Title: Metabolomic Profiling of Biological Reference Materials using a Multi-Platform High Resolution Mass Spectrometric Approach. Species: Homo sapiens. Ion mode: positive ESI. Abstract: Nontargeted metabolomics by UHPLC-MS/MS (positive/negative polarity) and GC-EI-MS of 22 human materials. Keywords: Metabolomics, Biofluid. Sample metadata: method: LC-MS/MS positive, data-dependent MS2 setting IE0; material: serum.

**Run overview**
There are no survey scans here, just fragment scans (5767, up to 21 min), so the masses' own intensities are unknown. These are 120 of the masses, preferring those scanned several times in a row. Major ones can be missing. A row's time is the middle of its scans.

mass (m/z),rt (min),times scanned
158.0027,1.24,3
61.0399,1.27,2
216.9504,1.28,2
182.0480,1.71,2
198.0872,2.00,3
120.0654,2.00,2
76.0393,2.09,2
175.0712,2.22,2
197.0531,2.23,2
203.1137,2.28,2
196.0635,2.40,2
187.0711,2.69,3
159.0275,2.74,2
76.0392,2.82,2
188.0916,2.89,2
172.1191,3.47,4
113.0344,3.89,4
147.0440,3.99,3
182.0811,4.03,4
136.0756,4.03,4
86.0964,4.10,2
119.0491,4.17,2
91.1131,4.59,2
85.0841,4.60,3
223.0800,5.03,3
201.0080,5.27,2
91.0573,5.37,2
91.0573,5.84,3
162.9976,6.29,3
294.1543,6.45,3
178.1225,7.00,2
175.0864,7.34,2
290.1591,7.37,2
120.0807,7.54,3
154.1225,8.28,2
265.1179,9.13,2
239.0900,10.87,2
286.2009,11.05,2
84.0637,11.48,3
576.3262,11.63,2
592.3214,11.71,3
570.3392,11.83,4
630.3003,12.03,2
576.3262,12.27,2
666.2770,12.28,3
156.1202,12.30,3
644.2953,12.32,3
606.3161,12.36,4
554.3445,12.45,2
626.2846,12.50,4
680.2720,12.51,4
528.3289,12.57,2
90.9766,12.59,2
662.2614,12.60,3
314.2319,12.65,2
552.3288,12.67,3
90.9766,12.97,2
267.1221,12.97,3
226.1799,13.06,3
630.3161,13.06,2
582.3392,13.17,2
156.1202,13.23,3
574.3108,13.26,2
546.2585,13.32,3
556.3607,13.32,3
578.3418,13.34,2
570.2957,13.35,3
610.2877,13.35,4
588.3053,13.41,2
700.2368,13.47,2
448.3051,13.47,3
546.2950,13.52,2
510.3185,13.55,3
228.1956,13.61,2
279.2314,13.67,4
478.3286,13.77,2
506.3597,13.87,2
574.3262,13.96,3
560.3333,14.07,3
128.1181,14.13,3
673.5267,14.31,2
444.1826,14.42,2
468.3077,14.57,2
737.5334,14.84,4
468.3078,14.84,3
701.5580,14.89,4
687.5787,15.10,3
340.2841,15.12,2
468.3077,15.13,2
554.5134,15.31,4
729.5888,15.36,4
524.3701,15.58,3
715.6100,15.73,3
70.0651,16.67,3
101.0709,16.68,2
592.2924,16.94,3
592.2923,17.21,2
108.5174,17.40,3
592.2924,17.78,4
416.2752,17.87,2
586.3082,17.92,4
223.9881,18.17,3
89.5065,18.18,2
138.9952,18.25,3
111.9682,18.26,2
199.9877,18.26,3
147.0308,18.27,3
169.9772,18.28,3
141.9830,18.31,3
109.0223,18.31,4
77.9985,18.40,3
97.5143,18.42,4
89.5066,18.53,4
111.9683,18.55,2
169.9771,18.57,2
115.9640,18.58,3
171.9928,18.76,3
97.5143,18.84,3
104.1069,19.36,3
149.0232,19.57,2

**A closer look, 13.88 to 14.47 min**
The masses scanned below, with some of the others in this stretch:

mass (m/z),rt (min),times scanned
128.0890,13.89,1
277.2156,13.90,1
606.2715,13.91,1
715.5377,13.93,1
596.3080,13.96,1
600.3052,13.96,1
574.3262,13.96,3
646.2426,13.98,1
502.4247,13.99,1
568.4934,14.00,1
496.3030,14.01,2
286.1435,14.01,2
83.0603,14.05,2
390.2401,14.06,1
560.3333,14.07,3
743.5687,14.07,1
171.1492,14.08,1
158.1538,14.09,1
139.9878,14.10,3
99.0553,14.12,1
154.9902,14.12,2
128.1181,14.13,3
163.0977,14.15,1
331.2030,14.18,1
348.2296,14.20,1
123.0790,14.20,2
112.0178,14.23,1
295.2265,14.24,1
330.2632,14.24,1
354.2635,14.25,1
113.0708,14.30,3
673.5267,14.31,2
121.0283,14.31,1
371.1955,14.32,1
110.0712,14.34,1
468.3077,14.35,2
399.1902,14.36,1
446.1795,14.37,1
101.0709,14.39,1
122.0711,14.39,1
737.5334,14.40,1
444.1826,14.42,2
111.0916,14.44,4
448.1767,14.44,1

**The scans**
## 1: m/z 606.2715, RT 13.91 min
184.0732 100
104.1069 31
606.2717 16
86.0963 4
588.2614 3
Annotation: Fragments with one fitting formula: 104.1069 C5H14NO+. Ranked ion formulas (unconfirmed): C25H45NNaO14+, score 0.26. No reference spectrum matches.

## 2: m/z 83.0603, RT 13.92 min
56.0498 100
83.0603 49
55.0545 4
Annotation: Losses from the precursor: HCN to 56.0498. Likely formula C4H6N2 ([M+H]+, ion C4H7N2+). (p = 0.92). Likely class: Azoles. This scan alone may not settle the call.
Possible structures for C4H6N2 [M+H]+ (probability): Fomepizole, Cc1cn[nH]c1, p=0.35; 1-Methylimidazole, Cn1ccnc1, p=0.07; 4-methylimidazole, Cc1cnc[nH]1, p=0.06; not listed, p=0.52

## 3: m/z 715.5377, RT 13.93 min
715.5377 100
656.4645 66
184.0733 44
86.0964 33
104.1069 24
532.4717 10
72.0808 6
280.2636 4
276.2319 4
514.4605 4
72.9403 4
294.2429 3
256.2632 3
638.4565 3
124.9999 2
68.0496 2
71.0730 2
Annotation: Losses from the precursor: C3H9N to 656.4645. A weak lead: SM 34:3;O3, C39H75N2O7P, [M+H]+. (p = 0.57)

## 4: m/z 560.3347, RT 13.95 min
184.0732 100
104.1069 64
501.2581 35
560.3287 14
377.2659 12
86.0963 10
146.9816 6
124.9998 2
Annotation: Probably PC 20:3, C28H50NO8P, as [M+H]+. (p = 0.72)

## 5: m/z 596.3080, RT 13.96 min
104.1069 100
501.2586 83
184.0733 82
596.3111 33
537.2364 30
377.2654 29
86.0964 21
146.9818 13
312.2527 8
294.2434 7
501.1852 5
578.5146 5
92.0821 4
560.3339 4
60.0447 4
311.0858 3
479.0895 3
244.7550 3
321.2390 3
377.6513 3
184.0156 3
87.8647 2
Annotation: Losses from the precursor: C3H9N to 537.2364. Ion formula probably C26H53ClNNaO8P+. This ion alone may not settle the call. (p = 0.88)

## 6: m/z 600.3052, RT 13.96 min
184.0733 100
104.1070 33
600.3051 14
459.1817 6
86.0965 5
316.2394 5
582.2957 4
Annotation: Fragments with one fitting formula: 104.1070 C5H14NO+, 86.0965 C5H12N+. No confident formula. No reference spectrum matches.

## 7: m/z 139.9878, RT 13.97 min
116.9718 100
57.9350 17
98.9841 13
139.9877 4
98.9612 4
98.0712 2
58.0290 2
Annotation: Reads as inorganic or metal-containing ion. (p = 0.80)

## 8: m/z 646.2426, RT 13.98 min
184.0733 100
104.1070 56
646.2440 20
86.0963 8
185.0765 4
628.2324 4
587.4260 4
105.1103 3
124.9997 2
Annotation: Fragments with one fitting formula: 104.1070 C5H14NO+, 86.0963 C5H12N+. Ranked ion formulas (unconfirmed): C27H40N3O15+, score 0.08. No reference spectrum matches.

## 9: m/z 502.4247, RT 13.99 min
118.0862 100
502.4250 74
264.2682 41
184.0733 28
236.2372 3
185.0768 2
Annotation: Fragments with one fitting formula: 118.0862 C5H12NO2+. Ranked ion formulas (unconfirmed): C32H56NO3+, score 0.82. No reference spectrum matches.

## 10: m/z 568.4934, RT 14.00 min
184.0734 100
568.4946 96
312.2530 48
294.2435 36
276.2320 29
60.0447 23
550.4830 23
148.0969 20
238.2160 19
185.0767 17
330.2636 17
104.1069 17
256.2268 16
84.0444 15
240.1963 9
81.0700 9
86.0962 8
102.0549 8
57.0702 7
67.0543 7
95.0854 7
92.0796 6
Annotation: Losses from the precursor: H2O to 550.4830. Fragments with one fitting formula: 148.0969 C6H14NO3+, 104.1069 C5H14NO+, 84.0444 C4H6NO+, 81.0700 C6H9+, 60.0447 C2H6NO+. No confident formula. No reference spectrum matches.

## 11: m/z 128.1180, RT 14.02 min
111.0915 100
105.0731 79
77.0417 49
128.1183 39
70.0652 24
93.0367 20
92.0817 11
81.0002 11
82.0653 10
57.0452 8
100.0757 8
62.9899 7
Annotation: Losses from the precursor: NH3 to 111.0915. Likely formula C6H13N3 ([M+H]+, ion C6H14N3+).

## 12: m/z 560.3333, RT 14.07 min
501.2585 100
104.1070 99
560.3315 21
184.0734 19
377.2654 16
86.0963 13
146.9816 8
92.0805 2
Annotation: Probably LPC 18:1;O, C26H52NO8P, as [M+Na]+. (p = 0.88)

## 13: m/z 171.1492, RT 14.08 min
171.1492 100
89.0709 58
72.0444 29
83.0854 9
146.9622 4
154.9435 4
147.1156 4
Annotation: Likely formula C9H18N2O ([M+H]+, ion C9H19N2O+). (p = 0.89).
Possible structures for C9H18N2O [M+H]+ (probability): 3-Cyclohexyl-1,1-dimethylurea, CN(C)C(=O)NC1CCCCC1, p=0.28; not listed, p=0.72

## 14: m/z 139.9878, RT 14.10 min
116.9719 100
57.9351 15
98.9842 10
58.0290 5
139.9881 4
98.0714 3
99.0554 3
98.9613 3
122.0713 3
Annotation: Reads as inorganic or metal-containing ion. This scan alone may not settle the call. (p = 0.78)

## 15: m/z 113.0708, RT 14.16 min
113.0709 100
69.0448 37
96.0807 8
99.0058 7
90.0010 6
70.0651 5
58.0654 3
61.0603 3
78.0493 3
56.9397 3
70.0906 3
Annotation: Losses from the precursor: HNCO to 70.0651. Likely formula C5H8N2O ([M+H]+, ion C5H9N2O+). (p = 0.86).
Possible structures for C5H8N2O [M+H]+ (probability): OCCn1ccnc1, p=0.45; not listed, p=0.55

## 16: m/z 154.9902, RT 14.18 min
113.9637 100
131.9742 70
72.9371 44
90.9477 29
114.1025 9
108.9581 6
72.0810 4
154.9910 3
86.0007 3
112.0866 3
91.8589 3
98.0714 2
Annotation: Reads as inorganic or metal-containing ion. (p = 0.80)

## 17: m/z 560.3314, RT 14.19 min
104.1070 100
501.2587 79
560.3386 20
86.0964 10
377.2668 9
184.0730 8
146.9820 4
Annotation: Losses from the precursor: C3H9N to 501.2587. Probably LPC 18:1;O, C26H52NO8P, as [M+Na]+. (p = 0.88)

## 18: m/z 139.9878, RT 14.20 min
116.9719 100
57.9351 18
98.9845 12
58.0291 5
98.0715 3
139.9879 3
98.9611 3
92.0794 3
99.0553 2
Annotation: Reads as inorganic or metal-containing ion. This scan alone may not settle the call. (p = 0.78)

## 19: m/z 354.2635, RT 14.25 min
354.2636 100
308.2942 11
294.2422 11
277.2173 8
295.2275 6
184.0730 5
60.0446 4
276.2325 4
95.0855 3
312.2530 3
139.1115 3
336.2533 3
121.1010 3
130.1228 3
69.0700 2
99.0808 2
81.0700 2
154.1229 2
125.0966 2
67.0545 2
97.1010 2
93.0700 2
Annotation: Losses from the precursor: H2O to 336.2533, C2H2O to 312.2530, C2H4O2 to 294.2422. Fragments with one fitting formula: 139.1115 C9H15O+, 130.1228 C7H16NO+, 121.1010 C9H13+, 95.0855 C7H11+, 60.0446 C2H6NO+. No confident formula. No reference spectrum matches.

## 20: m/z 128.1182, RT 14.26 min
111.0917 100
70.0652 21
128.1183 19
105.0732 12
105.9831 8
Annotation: Losses from the precursor: NH3 to 111.0917. Likely formula C6H13N3 ([M+H]+, ion C6H14N3+). (p = 0.89).
Possible structures for C6H13N3 [M+H]+ (probability): 2-[(5S)-2-methyl-4,5-dihydro-1H-imidazol-5-yl]ethanamine, CC1=NCC(CCN)N1, p=0.12; 2,3,3a,4,5,6,7,7a-octahydro-1H-benzotriazole, C1CCC2NNNC2C1, p=0.04; not listed, p=0.84

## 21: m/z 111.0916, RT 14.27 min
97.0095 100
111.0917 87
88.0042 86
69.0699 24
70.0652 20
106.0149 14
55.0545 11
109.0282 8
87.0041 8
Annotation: Ion formula probably C6H11N2+. Some main peaks are unassigned, so the spectrum may be mixed.

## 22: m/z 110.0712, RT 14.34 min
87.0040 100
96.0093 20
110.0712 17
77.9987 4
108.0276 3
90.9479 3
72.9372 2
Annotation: Ion formula probably C5H8N3+. This scan alone may not settle the call. Some main peaks are unassigned, so the spectrum may be mixed.

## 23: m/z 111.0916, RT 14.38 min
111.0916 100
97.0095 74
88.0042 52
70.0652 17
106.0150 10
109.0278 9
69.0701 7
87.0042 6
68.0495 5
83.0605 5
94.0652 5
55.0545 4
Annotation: Ion formula C6H11N2+; adduct and structure open. This scan alone may not settle the call. Some main peaks are unassigned, so the spectrum may be mixed.

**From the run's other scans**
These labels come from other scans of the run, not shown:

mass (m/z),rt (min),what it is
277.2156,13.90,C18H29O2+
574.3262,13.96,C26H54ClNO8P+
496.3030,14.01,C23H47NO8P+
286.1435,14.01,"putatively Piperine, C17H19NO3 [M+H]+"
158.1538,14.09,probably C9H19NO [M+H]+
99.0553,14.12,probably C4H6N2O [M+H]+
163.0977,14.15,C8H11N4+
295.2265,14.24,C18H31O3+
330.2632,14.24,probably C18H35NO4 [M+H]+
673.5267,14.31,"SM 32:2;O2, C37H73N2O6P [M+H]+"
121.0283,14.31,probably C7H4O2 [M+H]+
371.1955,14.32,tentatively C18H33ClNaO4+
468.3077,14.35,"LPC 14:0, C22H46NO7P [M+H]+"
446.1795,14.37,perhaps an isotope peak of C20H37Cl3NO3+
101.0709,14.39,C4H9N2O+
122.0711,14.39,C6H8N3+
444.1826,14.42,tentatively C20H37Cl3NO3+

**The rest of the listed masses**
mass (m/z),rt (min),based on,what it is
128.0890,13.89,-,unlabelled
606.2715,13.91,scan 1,unlabelled
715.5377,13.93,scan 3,"tentatively SM 34:3;O3, C39H75N2O7P [M+H]+"
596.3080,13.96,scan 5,tentatively C26H53ClNNaO8P+
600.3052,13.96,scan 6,unlabelled
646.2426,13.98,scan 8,unlabelled
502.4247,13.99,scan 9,unlabelled
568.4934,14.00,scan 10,unlabelled
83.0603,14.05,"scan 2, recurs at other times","probably C4H6N2 [M+H]+ (perhaps background, or a peak's tail)"
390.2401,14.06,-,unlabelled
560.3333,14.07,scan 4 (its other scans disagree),"likely PC 20:3, C28H50NO8P [M+H]+"
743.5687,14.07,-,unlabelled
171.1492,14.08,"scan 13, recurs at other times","probably C9H18N2O [M+H]+ (perhaps background, or a peak's tail)"
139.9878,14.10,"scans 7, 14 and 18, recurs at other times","probably an inorganic or metal-containing ion (perhaps background, or a peak's tail)"
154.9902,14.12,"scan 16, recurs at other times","probably an inorganic or metal-containing ion (perhaps background, or a peak's tail)"
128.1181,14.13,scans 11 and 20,probably C6H13N3 [M+H]+
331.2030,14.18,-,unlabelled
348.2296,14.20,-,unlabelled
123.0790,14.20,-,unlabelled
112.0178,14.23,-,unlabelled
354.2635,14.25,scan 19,unlabelled
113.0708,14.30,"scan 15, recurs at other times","probably C5H8N2O [M+H]+ (perhaps background, or a peak's tail)"
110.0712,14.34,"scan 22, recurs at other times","tentatively C5H8N3+ (the spectrum may be mixed) (perhaps background, or a peak's tail)"
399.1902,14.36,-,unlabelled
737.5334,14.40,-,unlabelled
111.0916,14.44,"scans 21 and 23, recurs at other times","tentatively C6H11N2+ (the spectrum may be mixed) (perhaps background, or a peak's tail)"
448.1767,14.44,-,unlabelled